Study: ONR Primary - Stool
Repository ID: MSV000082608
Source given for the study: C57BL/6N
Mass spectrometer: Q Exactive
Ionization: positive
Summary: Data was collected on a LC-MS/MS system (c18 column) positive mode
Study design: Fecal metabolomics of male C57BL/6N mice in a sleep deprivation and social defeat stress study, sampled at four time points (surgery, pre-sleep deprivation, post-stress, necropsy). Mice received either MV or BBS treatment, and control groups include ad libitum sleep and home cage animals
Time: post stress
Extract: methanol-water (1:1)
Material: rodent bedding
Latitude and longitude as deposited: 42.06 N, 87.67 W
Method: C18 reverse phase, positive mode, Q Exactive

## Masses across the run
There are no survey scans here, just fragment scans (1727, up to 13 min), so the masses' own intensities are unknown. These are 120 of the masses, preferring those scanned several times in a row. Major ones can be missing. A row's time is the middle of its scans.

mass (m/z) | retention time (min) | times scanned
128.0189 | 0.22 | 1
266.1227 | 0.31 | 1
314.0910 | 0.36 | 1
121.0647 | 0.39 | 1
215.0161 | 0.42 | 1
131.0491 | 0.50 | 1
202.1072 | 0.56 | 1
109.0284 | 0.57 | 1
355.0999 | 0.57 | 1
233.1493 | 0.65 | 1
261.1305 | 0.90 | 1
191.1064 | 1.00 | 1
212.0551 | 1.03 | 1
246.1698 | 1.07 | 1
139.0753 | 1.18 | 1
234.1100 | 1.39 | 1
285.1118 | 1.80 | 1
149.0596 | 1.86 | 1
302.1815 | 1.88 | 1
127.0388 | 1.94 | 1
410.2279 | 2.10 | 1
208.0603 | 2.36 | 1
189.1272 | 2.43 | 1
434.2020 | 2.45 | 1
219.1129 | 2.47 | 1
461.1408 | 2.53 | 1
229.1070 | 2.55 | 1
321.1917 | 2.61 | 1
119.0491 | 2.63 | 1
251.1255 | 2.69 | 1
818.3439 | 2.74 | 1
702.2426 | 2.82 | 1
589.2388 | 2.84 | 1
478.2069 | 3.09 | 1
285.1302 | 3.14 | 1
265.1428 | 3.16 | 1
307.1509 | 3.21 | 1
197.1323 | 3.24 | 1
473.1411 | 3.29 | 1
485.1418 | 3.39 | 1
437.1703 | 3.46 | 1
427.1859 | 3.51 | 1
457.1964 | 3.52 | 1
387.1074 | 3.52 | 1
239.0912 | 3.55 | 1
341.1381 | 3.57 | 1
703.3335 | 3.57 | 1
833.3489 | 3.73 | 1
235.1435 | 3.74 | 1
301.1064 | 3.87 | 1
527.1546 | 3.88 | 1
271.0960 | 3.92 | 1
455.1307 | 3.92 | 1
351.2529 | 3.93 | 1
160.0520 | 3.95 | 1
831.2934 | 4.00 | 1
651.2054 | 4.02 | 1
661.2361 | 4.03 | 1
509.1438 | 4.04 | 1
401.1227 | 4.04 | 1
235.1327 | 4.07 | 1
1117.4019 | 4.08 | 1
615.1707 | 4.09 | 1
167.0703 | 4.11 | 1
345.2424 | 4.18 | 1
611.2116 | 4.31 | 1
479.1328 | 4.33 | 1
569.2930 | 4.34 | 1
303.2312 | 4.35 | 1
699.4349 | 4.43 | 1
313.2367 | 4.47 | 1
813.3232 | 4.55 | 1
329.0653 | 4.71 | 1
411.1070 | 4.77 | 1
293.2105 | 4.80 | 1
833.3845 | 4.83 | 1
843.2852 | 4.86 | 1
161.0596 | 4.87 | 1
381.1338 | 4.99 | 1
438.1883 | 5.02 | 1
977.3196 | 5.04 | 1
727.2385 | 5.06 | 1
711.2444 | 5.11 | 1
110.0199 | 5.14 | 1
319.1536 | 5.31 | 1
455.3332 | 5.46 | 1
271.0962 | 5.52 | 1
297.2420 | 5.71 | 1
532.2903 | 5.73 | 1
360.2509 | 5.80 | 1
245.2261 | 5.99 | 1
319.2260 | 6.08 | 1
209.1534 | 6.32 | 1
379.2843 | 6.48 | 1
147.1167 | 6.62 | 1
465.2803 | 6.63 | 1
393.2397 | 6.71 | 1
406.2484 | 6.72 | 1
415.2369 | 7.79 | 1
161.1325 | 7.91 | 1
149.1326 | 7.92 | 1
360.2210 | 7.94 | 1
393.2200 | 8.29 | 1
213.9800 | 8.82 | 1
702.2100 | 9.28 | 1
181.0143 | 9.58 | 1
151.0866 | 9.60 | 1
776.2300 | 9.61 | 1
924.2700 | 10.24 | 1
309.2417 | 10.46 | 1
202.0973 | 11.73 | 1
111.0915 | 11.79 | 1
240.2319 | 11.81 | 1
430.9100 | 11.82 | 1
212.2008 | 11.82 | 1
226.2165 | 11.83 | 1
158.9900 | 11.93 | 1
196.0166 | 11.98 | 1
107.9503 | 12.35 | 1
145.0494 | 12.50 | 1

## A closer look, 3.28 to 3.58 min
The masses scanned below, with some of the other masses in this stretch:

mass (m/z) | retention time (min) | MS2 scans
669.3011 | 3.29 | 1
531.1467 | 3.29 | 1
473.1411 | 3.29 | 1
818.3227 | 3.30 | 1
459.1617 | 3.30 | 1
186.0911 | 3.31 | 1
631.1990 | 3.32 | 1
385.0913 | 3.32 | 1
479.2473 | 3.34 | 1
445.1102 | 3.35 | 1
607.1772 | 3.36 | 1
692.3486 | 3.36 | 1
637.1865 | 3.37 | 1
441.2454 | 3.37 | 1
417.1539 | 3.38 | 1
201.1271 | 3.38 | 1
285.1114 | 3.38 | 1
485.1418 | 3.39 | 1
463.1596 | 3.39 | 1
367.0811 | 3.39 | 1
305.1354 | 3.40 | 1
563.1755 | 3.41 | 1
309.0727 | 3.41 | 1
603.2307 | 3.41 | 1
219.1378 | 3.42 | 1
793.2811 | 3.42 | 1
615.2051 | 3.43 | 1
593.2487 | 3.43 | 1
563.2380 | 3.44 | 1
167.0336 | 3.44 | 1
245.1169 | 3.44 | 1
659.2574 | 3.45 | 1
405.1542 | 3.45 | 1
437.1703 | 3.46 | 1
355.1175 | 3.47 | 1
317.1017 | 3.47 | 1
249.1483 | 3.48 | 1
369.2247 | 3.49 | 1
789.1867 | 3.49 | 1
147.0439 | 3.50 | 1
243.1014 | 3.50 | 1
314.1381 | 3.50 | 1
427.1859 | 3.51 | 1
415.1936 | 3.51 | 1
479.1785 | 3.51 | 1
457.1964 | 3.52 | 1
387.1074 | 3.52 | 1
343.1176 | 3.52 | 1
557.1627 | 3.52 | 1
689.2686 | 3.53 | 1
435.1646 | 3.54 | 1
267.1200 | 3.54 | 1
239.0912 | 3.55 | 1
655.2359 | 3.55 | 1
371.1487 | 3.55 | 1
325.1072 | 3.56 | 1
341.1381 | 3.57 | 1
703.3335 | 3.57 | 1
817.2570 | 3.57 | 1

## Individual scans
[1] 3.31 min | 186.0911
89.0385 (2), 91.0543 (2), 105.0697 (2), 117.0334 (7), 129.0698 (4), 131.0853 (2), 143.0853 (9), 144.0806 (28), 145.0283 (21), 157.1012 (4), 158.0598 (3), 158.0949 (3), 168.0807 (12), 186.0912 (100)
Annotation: C12H12NO+; most likely C12H11NO as [M+H]+. No structure assigned.
Ranked candidates for C12H11NO [M+H]+:
- Cc1ccc2[nH]c3c(c2c1)CCC3=O (6%)
- 1-methyl-2,4-dihydro-1H-cyclopenta[b]indol-3-one, CC1CC(=O)c2[nH]c3ccccc3c21 (4%)
- something else (90%)
Fragment ions:
- 89.0385 C7H5+ loss of C5H7NO
- 91.0543 C7H7+ loss of C5H5NO
- 105.0697 C8H9+ loss of C4H3NO
- 117.0334 C8H5O+ loss of C4H7N
- 129.0698 C10H9+ loss of C2H3NO
- 131.0853 C10H11+ loss of C2HNO
- 143.0853 C11H11+ loss of HNCO
- 144.0806 C10H10N+ loss of C2H2O
- 158.0598 C10H8NO+ loss of C2H4
- 168.0807 C12H10N+ loss of H2O
- 186.0912 C12H12NO+ (precursor)

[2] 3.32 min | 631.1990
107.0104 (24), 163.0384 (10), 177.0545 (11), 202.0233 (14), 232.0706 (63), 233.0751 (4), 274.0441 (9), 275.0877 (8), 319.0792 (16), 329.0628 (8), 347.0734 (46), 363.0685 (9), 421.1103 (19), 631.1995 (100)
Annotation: C29H36NaO14+; most likely C29H36O14 as [M+Na]+. No structure assigned.
Ranked candidates for C29H36O14 [M+Na]+:
- COc1cc(C=CCO)cc(OC)c1OC(CO)COC1OC(COC(=O)C=Cc2ccc(O)c(O)c2)C(O)C(O)C1O (in silico) (14%)
- something else (86%)
Fragment ions:
- 107.0104 C4H4NaO2+
- 163.0384 C9H7O3+
- 177.0545 C10H9O3+
- 202.0233 C9H7NaO4+•
- 232.0706 C11H13NaO4+•
- 274.0441 C12H11NaO6+•
- 319.0792 C14H16NaO7+
- 329.0628 C15H14NaO7+
- 347.0734 C15H16NaO8+
- 363.0685 C15H16NaO9+
- 421.1103 C18H22NaO10+
- 631.1995 C29H36NaO14+ (precursor)

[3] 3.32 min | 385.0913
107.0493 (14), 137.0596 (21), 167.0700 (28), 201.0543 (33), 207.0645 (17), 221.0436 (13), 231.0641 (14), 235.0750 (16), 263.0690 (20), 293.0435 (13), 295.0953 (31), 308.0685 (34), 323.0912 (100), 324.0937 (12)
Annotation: C20H17O8+; most likely C20H16O8 as [M+H]+. No structure assigned.
Fragment ions:
- 107.0493 C7H7O+
- 137.0596 C8H9O2+
- 167.0700 C9H11O3+
- 201.0543 C12H9O3+ loss of C8H8O5
- 207.0645 C11H11O4+ loss of C9H6O4
- 221.0436 C11H9O5+ loss of C9H8O3
- 231.0641 C13H11O4+ loss of C7H6O4
- 235.0750 C16H11O2+ loss of C4H6O6
- 293.0435 C17H9O5+ loss of C3H8O3
- 295.0953 C18H15O4+ loss of C2H2O4
- 308.0685 C18H12O5+•
- 323.0912 C19H15O5+ loss of CH2O3

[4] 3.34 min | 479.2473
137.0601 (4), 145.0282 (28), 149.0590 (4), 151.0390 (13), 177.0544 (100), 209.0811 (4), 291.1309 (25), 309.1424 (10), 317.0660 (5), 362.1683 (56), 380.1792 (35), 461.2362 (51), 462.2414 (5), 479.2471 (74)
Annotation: Neutral losses: H2O to 461.2362. Ranked ion formulas (unconfirmed): C21H36N4NaO7+, score 0.55. The first would be C21H36N4O7 as [M+Na]+. Under C21H36N4NaO7+: peaks explained: 461.2362 C21H34N4NaO6+, 380.1792 C16H27N3NaO6+, 362.1683 C16H25N3NaO5+, 309.1424 C13H22N2NaO5+, 291.1309 C13H20N2NaO4+, 177.0544 C10H9O3+, 151.0390 C8H7O3+, 145.0282 C9H5O2+.

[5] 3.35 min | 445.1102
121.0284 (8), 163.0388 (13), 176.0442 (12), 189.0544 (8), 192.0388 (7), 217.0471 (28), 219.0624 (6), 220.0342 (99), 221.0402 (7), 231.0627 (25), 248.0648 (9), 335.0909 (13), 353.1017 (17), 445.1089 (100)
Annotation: Tentatively COc1cc(C(=O)C(CO)Oc2c(OC)cc(C(=O)O)cc2OC)cc(OC)c1O (C20H22O10, [M+Na]+).
Ranked candidates for C20H22O10 [M+Na]+:
- COc1cc(C(=O)C(CO)Oc2c(OC)cc(C(=O)O)cc2OC)cc(OC)c1O (62%)
- something else (38%)
Fragment ions:
- 121.0284 C7H5O2+
- 163.0388 C9H7O3+
- 176.0442 C8H9NaO3+•
- 189.0544 C11H9O3+
- 217.0471 C10H10NaO4+
- 219.0624 C10H12NaO4+
- 220.0342 C9H9NaO5+•
- 231.0627 C11H12NaO4+
- 353.1017 C20H17O6+
- 445.1089 C20H22NaO10+ (precursor)

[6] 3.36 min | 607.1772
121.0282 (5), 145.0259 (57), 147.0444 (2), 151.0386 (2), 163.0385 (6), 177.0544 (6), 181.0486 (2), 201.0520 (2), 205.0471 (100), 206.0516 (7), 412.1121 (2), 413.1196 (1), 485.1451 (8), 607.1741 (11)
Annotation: [M+Na]+ of C30H32O12; a weak lead is benzoylpaeoniflorin, CC12CC3(O)OC(O1)C1(COC(=O)c4ccccc4)C3CC21OC1OC(COC(=O)c2ccccc2)C(O)C(O)C1O or something close to it.
Ranked candidates for C30H32O12 [M+Na]+:
- benzoylpaeoniflorin, CC12CC3(O)OC(O1)C1(COC(=O)c4ccccc4)C3CC21OC1OC(COC(=O)c2ccccc2)C(O)C(O)C1O (23%)
- COC1OC2(C)CC(=O)C3CC2(OC2OC(OC(=O)c4ccccc4)C(O)C(O)C2O)C13COC(=O)c1ccccc1 (13%)
- COC12CC3(C)OC(O1)C1(COC(=O)c4ccccc4)C2CC31OC1OC(OC(=O)c2ccccc2)C(O)C(O)C1O (10%)
- 2'-O-Benzoylpaeoniflorin, CC12CC3(O)OC(O1)C1(COC(=O)c4ccccc4)C3CC21OC1OC(CO)C(O)C(O)C1OC(=O)c1ccccc1 (6%)
- something else (48%)
Fragment ions:
- 121.0282 C7H5O2+
- 145.0259 C7H6NaO2+
- 163.0385 C9H7O3+
- 177.0544 C10H9O3+
- 205.0471 C9H10NaO4+
- 485.1451 C25H25O10+ loss of C5H7NaO2
- 607.1741 C30H32NaO12+ (precursor)

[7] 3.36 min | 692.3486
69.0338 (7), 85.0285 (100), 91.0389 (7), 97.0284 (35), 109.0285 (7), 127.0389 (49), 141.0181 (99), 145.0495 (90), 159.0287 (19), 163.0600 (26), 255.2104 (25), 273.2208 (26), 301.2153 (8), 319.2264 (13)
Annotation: C32H54NO15+; most likely C32H50O15 as [M+NH4]+. No structure assigned.
Fragment ions:
- 69.0338 C4H5O+
- 85.0285 C4H5O2+
- 91.0389 C3H7O3+
- 97.0284 C5H5O2+
- 109.0285 C6H5O2+
- 127.0389 C6H7O3+
- 141.0181 C6H5O4+
- 145.0495 C6H9O4+
- 159.0287 C6H7O5+
- 163.0600 C6H11O5+
- 255.2104 C19H27+
- 273.2208 C19H29O+
- 301.2153 C20H29O2+
- 319.2264 C20H31O3+

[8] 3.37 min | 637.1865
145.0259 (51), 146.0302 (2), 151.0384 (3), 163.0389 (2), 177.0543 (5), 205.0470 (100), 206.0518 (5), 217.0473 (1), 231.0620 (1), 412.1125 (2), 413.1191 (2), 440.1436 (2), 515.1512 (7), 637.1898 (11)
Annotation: C31H34NaO13+; most likely C31H34O13 as [M+Na]+. No structure assigned.
Fragment ions:
- 145.0259 C7H6NaO2+
- 177.0543 C10H9O3+
- 205.0470 C9H10NaO4+
- 515.1512 C24H28NaO11+ loss of C7H6O2
- 637.1898 C31H34NaO13+ (precursor)

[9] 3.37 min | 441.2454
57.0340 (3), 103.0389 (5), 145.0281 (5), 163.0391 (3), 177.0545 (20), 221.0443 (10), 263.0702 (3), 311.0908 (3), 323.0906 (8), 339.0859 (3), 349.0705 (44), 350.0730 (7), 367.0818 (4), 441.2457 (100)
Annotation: Tentative composition C21H38NaO8+. This scan alone may not settle the call.

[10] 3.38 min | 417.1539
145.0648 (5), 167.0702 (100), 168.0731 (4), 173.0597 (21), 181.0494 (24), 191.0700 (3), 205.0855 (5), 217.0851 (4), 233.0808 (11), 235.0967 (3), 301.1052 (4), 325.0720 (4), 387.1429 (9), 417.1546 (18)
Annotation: The ion is C22H25O8+. Likely class: Furanoid lignans.
Ranked candidates for C22H26O9 [M+H-H2O]+:
- Ciwujiatone, COc1cc(C(=O)C2COC(c3cc(OC)c(O)c(OC)c3)C2CO)cc(OC)c1O (34%)
- something else (66%)
Fragment ions:
- 145.0648 C10H9O+
- 167.0702 C9H11O3+
- 173.0597 C11H9O2+
- 181.0494 C9H9O4+
- 205.0855 C12H13O3+
- 217.0851 C13H13O3+
- 233.0808 C13H13O4+ loss of C9H12O4
- 387.1429 C21H23O7+ loss of CH2O
- 417.1546 C22H25O8+ (precursor)

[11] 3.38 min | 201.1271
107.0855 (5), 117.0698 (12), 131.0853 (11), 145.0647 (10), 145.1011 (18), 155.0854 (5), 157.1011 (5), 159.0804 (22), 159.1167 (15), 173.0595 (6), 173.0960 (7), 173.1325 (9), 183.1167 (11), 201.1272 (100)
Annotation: The ion is C14H17O+.
Fragment ions:
- 107.0855 C8H11+ loss of C6H6O
- 117.0698 C9H9+ loss of C5H8O
- 131.0853 C10H11+ loss of C4H6O
- 145.0647 C10H9O+ loss of C4H8
- 145.1011 C11H13+ loss of C3H4O
- 155.0854 C12H11+ loss of C2H6O
- 157.1011 C12H13+ loss of C2H4O
- 159.0804 C11H11O+ loss of C3H6
- 159.1167 C12H15+ loss of C2H2O
- 173.0960 C12H13O+ loss of C2H4
- 173.1325 C13H17+ loss of CO
- 183.1167 C14H15+ loss of H2O
- 201.1272 C14H17O+ (precursor)

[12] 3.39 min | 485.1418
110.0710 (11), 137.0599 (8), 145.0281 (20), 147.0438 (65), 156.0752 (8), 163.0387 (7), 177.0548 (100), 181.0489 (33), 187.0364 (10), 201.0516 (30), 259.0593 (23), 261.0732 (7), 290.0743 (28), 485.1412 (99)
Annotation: C23H26NaO10+; most likely C23H26O10 as [M+Na]+. No structure assigned.
Fragment ions:
- 137.0599 C8H9O2+
- 145.0281 C9H5O2+
- 147.0438 C9H7O2+
- 163.0387 C9H7O3+
- 177.0548 C10H9O3+
- 181.0489 C9H9O4+
- 187.0364 C9H8NaO3+
- 201.0516 C10H10NaO3+
- 259.0593 C14H11O5+
- 261.0732 C12H14NaO5+
- 485.1412 C23H26NaO10+ (precursor)

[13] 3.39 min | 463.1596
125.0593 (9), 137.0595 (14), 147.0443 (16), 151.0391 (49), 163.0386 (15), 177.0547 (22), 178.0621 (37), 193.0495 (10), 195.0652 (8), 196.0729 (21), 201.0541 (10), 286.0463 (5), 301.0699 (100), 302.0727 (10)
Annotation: Comes out with scan 12, and the two masses fit one molecule, C23H26O10, as [M+Na]+ there and [M+H]+ here. That would make the ion C23H27O10+.
Fragment ions:
- 125.0593 C7H9O2+
- 137.0595 C8H9O2+
- 147.0443 C9H7O2+
- 151.0391 C8H7O3+
- 163.0386 C9H7O3+
- 177.0547 C10H9O3+
- 178.0621 C10H10O3+•
- 193.0495 C10H9O4+
- 195.0652 C10H11O4+
- 196.0729 C10H12O4+•
- 201.0541 C12H9O3+
- 301.0699 C16H13O6+ loss of C7H14O4

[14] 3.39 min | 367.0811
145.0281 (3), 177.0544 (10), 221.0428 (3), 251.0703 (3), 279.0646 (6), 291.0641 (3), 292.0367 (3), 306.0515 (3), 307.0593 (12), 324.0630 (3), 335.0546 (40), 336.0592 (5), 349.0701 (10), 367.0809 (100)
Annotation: The ion is C20H15O7+.
Fragment ions:
- 145.0281 C9H5O2+
- 177.0544 C10H9O3+ loss of C10H6O4
- 251.0703 C16H11O3+ loss of C4H4O4
- 279.0646 C17H11O4+ loss of C3H4O3
- 291.0641 C18H11O4+ loss of C2H4O3
- 307.0593 C18H11O5+ loss of C2H4O2
- 335.0546 C19H11O6+ loss of CH4O
- 349.0701 C20H13O6+ loss of H2O
- 367.0809 C20H15O7+ (precursor)

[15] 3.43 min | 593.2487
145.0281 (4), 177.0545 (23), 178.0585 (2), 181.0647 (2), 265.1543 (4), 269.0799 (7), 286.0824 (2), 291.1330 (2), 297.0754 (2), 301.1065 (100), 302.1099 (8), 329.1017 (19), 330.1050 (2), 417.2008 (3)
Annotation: C32H37N2O9+; most likely C32H36N2O9 as [M+H]+. No structure assigned. Likely class: Stilbenes.
Ranked candidates for C32H36N2O9 [M+H]+:
- COc1cc(C=CC(=O)NCCCCNC(=O)C(=Cc2ccc(O)c(OC)c2)c2cc(OC)c(O)c(OC)c2)ccc1O (in silico) (20%)
- something else (80%)
Fragment ions:
- 145.0281 C9H5O2+
- 177.0545 C10H9O3+
- 269.0799 C16H13O4+
- 301.1065 C17H17O5+
- 329.1017 C18H17O6+

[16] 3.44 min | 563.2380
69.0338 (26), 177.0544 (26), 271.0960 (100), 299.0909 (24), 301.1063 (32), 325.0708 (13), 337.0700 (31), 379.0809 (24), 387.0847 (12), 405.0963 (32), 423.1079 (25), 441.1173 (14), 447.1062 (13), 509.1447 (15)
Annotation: C31H35N2O8+; most likely C31H34N2O8 as [M+H]+. No structure assigned. Likely class: Stilbenes. This scan alone may not settle the call.
Fragment ions:
- 69.0338 C4H5O+
- 177.0544 C10H9O3+
- 271.0960 C16H15O4+
- 299.0909 C17H15O5+
- 301.1063 C17H17O5+
- 325.0708 C18H13O6+
- 337.0700 C19H13O6+
- 379.0809 C21H15O7+ loss of C10H20N2O
- 387.0847 C23H15O6+ loss of C8H20N2O2
- 405.0963 C23H17O7+ loss of C8H18N2O
- 423.1079 C23H19O8+ loss of C8H16N2
- 447.1062 C25H19O8+ loss of C6H16N2

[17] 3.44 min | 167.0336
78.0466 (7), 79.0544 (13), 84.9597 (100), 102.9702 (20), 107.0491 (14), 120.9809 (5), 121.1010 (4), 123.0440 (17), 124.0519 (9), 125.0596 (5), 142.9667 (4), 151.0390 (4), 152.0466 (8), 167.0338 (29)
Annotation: Reads as calcium adduct ion (CaC3H10N3ONa+).

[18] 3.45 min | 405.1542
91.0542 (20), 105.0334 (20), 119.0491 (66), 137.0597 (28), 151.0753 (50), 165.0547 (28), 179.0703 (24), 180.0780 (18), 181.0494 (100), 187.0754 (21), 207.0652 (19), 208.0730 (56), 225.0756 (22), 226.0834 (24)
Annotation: C21H25O8+; most likely C21H24O8 as [M+H]+. No structure assigned.
Ranked candidates for C21H24O8 [M+H]+:
- COc1cc(C=CCO)ccc1OC(CO)C(=O)c1cc(OC)c(O)c(OC)c1 (in silico) (14%)
- something else (86%)
Fragment ions:
- 91.0542 C7H7+
- 105.0334 C7H5O+
- 119.0491 C8H7O+
- 137.0597 C8H9O2+
- 151.0753 C9H11O2+
- 165.0547 C9H9O3+
- 179.0703 C10H11O3+
- 180.0780 C10H12O3+•
- 181.0494 C9H9O4+
- 187.0754 C12H11O2+
- 207.0652 C11H11O4+ loss of C10H14O4
- 208.0730 C11H12O4+•
- 225.0756 C11H13O5+ loss of C10H12O3
- 226.0834 C11H14O5+•

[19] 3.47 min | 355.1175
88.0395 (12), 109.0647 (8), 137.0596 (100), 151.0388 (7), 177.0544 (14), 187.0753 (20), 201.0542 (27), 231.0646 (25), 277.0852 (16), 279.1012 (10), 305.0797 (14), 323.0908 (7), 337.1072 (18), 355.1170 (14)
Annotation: The ion is C20H19O6+.
Fragment ions:
- 109.0647 C7H9O+
- 137.0596 C8H9O2+
- 151.0388 C8H7O3+
- 177.0544 C10H9O3+ loss of C10H10O3
- 187.0753 C12H11O2+ loss of C8H8O4
- 201.0542 C12H9O3+ loss of C8H10O3
- 231.0646 C13H11O4+ loss of C7H8O2
- 277.0852 C18H13O3+ loss of C2H6O3
- 279.1012 C18H15O3+ loss of C2H4O3
- 305.0797 C19H13O4+
- 323.0908 C19H15O5+ loss of CH4O
- 337.1072 C20H17O5+ loss of H2O
- 355.1170 C20H19O6+ (precursor)

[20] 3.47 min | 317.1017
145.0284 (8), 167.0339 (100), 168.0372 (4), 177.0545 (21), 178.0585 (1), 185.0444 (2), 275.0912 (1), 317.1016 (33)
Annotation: C17H17O6+; most likely C17H16O6 as [M+H]+. No structure assigned.
Ranked candidates for C17H16O6 [M+H]+:
- COc1cc(O)c(C(=O)C=Cc2ccc(O)c(OC)c2)c(O)c1 (10%)
- Eriodictyol 7,3'-dimethyl ether, COc1cc(O)c2c(c1)OC(c1ccc(O)c(OC)c1)CC2=O (8%)
- something else (82%)
Fragment ions:
- 145.0284 C9H5O2+ loss of C8H12O4
- 167.0339 C8H7O4+ loss of C9H10O2
- 177.0545 C10H9O3+ loss of C7H8O3
- 317.1016 C17H17O6+ (precursor)

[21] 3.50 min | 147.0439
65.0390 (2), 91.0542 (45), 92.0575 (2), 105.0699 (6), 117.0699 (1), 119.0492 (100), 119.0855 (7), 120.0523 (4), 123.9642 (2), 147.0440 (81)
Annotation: The ion is C9H7O2+. Possibly formed in the source.
Fragment ions:
- 91.0542 C7H7+ loss of C2O2
- 119.0492 C8H7O+ loss of CO
- 147.0440 C9H7O2+ (precursor)

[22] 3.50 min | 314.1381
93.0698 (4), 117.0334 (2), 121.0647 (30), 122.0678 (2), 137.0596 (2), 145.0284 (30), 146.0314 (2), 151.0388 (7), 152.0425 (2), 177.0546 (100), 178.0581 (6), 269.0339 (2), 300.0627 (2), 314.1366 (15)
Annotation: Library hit: feruloyltyramine; C18H19NO4; [M+H]+; COc1cc(C=CC(=O)NCCc2ccc(O)cc2)ccc1O. (Phenols).
Fragment ions:
- 93.0698 C7H9+
- 117.0334 C8H5O+ loss of C10H15NO3
- 121.0647 C8H9O+ from *CCc1ccc(O)cc1
- 145.0284 C9H5O2+ loss of C9H15NO2
- 177.0546 C10H9O3+ feruloyl acylium
- 314.1366 C18H20NO4+ (precursor)

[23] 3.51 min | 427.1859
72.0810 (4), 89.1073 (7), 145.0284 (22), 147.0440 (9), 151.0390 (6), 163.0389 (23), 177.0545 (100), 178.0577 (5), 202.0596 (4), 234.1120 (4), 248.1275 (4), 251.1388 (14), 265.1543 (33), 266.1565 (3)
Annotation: C23H27N2O6+; most likely C23H26N2O6 as [M+H]+. No structure assigned. Likely class: Phenols.
Ranked candidates for C23H26N2O6 [M+H]+:
- COc1cc(C=CC(=O)NCCCCNC(=O)C=Cc2ccc(O)c(O)c2)ccc1O (in silico) (20%)
- something else (80%)
Fragment ions:
- 72.0810 C4H10N+
- 89.1073 C4H13N2+
- 145.0284 C9H5O2+
- 147.0440 C9H7O2+
- 151.0390 C8H7O3+
- 163.0389 C9H7O3+
- 177.0545 C10H9O3+
- 251.1388 C13H19N2O3+ loss of C10H8O3
- 265.1543 C14H21N2O3+ loss of C9H6O3

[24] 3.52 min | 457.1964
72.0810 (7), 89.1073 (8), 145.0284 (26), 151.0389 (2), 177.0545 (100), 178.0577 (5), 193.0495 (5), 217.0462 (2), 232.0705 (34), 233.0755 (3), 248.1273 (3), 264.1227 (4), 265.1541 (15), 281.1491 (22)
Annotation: C24H29N2O7+; most likely C24H28N2O7 as [M+H]+. No structure assigned. Likely class: Cinnamic acids and derivatives.
Fragment ions:
- 72.0810 C4H10N+
- 89.1073 C4H13N2+
- 145.0284 C9H5O2+
- 177.0545 C10H9O3+
- 193.0495 C10H9O4+
- 265.1541 C14H21N2O3+ loss of C10H8O4
- 281.1491 C14H21N2O4+ loss of C10H8O3

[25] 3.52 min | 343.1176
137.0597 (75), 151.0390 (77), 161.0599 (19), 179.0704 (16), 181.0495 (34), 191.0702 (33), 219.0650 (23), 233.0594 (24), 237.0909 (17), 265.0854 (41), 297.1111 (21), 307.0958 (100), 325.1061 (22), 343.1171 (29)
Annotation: The ion is C19H19O6+.
Fragment ions:
- 137.0597 C8H9O2+
- 151.0390 C8H7O3+ loss of C11H12O3
- 161.0599 C10H9O2+ loss of C9H10O4
- 179.0704 C10H11O3+ loss of C9H8O3
- 181.0495 C9H9O4+ loss of C10H10O2
- 191.0702 C11H11O3+ loss of C8H8O3
- 219.0650 C12H11O4+ loss of C7H8O2
- 233.0594 C16H9O2+
- 237.0909 C16H13O2+ loss of C3H6O4
- 265.0854 C17H13O3+ loss of C2H6O3
- 297.1111 C18H17O4+ loss of CH2O2
- 307.0958 C19H15O4+ loss of 2 H2O
- 325.1061 C19H17O5+ loss of H2O
- 343.1171 C19H19O6+ (precursor)

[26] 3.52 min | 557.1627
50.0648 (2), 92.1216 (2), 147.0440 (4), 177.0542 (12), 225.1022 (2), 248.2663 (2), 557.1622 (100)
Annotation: Tentative composition C26H30NaO12+.
Fragment ions:
- 147.0440 C9H7O2+
- 177.0542 C10H9O3+
- 557.1622 C26H30NaO12+ (precursor)

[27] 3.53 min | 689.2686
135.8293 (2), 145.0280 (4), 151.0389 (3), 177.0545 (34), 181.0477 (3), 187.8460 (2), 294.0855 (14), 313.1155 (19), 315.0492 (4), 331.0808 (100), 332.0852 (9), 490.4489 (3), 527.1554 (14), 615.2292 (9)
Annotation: Tentative composition C35H42N2NaO11+. This ion alone may not settle the call.
Fragment ions:
- 145.0280 C9H5O2+
- 177.0545 C10H9O3+
- 313.1155 C15H18N2NaO4+
- 315.0492 C16H11O7+
- 331.0808 C17H15O7+
- 527.1554 C27H27O11+ loss of C8H15N2Na
- 615.2292 C32H36N2NaO9+ loss of C3H6O2

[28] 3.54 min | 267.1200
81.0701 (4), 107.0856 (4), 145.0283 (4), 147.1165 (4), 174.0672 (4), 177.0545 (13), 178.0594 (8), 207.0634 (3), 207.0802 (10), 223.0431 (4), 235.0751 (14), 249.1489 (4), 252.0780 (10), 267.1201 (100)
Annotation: Tentative composition C12H20NaO5+. This ion alone may not settle the call.

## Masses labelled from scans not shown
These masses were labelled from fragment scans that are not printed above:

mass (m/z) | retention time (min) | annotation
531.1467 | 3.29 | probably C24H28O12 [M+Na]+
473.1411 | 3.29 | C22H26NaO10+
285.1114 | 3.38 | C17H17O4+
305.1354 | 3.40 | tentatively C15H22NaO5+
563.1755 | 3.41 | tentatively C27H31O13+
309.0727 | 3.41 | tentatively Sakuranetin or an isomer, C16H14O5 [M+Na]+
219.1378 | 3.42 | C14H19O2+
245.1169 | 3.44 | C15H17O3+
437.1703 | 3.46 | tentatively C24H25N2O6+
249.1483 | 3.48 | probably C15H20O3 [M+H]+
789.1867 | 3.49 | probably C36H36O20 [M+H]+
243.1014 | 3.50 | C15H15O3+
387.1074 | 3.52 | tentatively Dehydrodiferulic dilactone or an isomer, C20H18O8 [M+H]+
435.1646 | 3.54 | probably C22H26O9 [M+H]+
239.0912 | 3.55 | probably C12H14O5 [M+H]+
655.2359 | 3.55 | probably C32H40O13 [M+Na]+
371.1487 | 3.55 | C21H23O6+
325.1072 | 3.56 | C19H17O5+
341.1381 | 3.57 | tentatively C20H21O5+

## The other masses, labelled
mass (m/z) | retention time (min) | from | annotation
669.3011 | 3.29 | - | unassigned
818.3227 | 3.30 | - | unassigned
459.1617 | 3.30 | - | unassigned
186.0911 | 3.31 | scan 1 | probably C12H11NO [M+H]+
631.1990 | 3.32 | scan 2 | probably C29H36O14 [M+Na]+
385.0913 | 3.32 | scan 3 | probably C20H16O8 [M+H]+
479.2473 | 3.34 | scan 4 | unassigned
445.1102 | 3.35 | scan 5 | tentatively COc1cc(C(=O)C(CO)Oc2c(OC)cc(C(=O)O)cc2OC)cc(OC)c1O, C20H22O10 [M+Na]+
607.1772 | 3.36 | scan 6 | tentatively benzoylpaeoniflorin or an isomer, C30H32O12 [M+Na]+
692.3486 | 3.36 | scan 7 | probably C32H50O15 [M+NH4]+
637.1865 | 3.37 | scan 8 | probably C31H34O13 [M+Na]+
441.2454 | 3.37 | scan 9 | tentatively C21H38NaO8+
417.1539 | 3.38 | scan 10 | C22H25O8+
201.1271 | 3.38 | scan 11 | C14H17O+
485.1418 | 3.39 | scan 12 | probably C23H26O10 [M+Na]+
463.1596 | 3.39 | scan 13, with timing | probably [M+H]+ of the molecule that gives 485.1418 (C23H26O10)
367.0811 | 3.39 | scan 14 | C20H15O7+
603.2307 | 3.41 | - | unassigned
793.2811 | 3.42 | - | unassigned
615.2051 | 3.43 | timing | probably [M+H]+ of the molecule that gives 637.1865 (C31H34O13)
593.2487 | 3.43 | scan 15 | probably C32H36N2O9 [M+H]+
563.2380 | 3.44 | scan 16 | probably C31H34N2O8 [M+H]+
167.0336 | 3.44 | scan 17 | probably a calcium adduct ion
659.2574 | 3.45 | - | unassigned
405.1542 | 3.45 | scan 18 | probably C21H24O8 [M+H]+
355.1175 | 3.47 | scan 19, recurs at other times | C20H19O6+ (perhaps background, or a peak's tail)
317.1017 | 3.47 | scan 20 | probably C17H16O6 [M+H]+
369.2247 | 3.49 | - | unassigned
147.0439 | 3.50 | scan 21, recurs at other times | C9H7O2+ (perhaps background, or a peak's tail)
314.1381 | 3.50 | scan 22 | putatively feruloyltyramine, C18H19NO4 [M+H]+
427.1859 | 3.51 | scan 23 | probably C23H26N2O6 [M+H]+
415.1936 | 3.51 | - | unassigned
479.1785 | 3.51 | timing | probably [M+Na]+ of the molecule that gives 457.1964 (C24H28N2O7)
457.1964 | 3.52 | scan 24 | probably C24H28N2O7 [M+H]+
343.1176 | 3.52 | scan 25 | C19H19O6+
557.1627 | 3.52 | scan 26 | tentatively C26H30NaO12+
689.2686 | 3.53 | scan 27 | tentatively C35H42N2NaO11+
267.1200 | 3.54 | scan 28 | tentatively C12H20NaO5+
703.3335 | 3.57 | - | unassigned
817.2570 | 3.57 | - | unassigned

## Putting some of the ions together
- At 3.37 min, 2 masses probably come from one molecule, C31H34O13: 637.1865 [M+Na]+ and 615.2051 [M+H]+.
- At 3.39 min, 2 masses probably come from one molecule, C23H26O10: 485.1418 [M+Na]+ and 463.1596 [M+H]+.
- At 3.52 min, 2 masses probably come from one molecule, C24H28N2O7: 457.1964 [M+H]+ and 479.1785 [M+Na]+.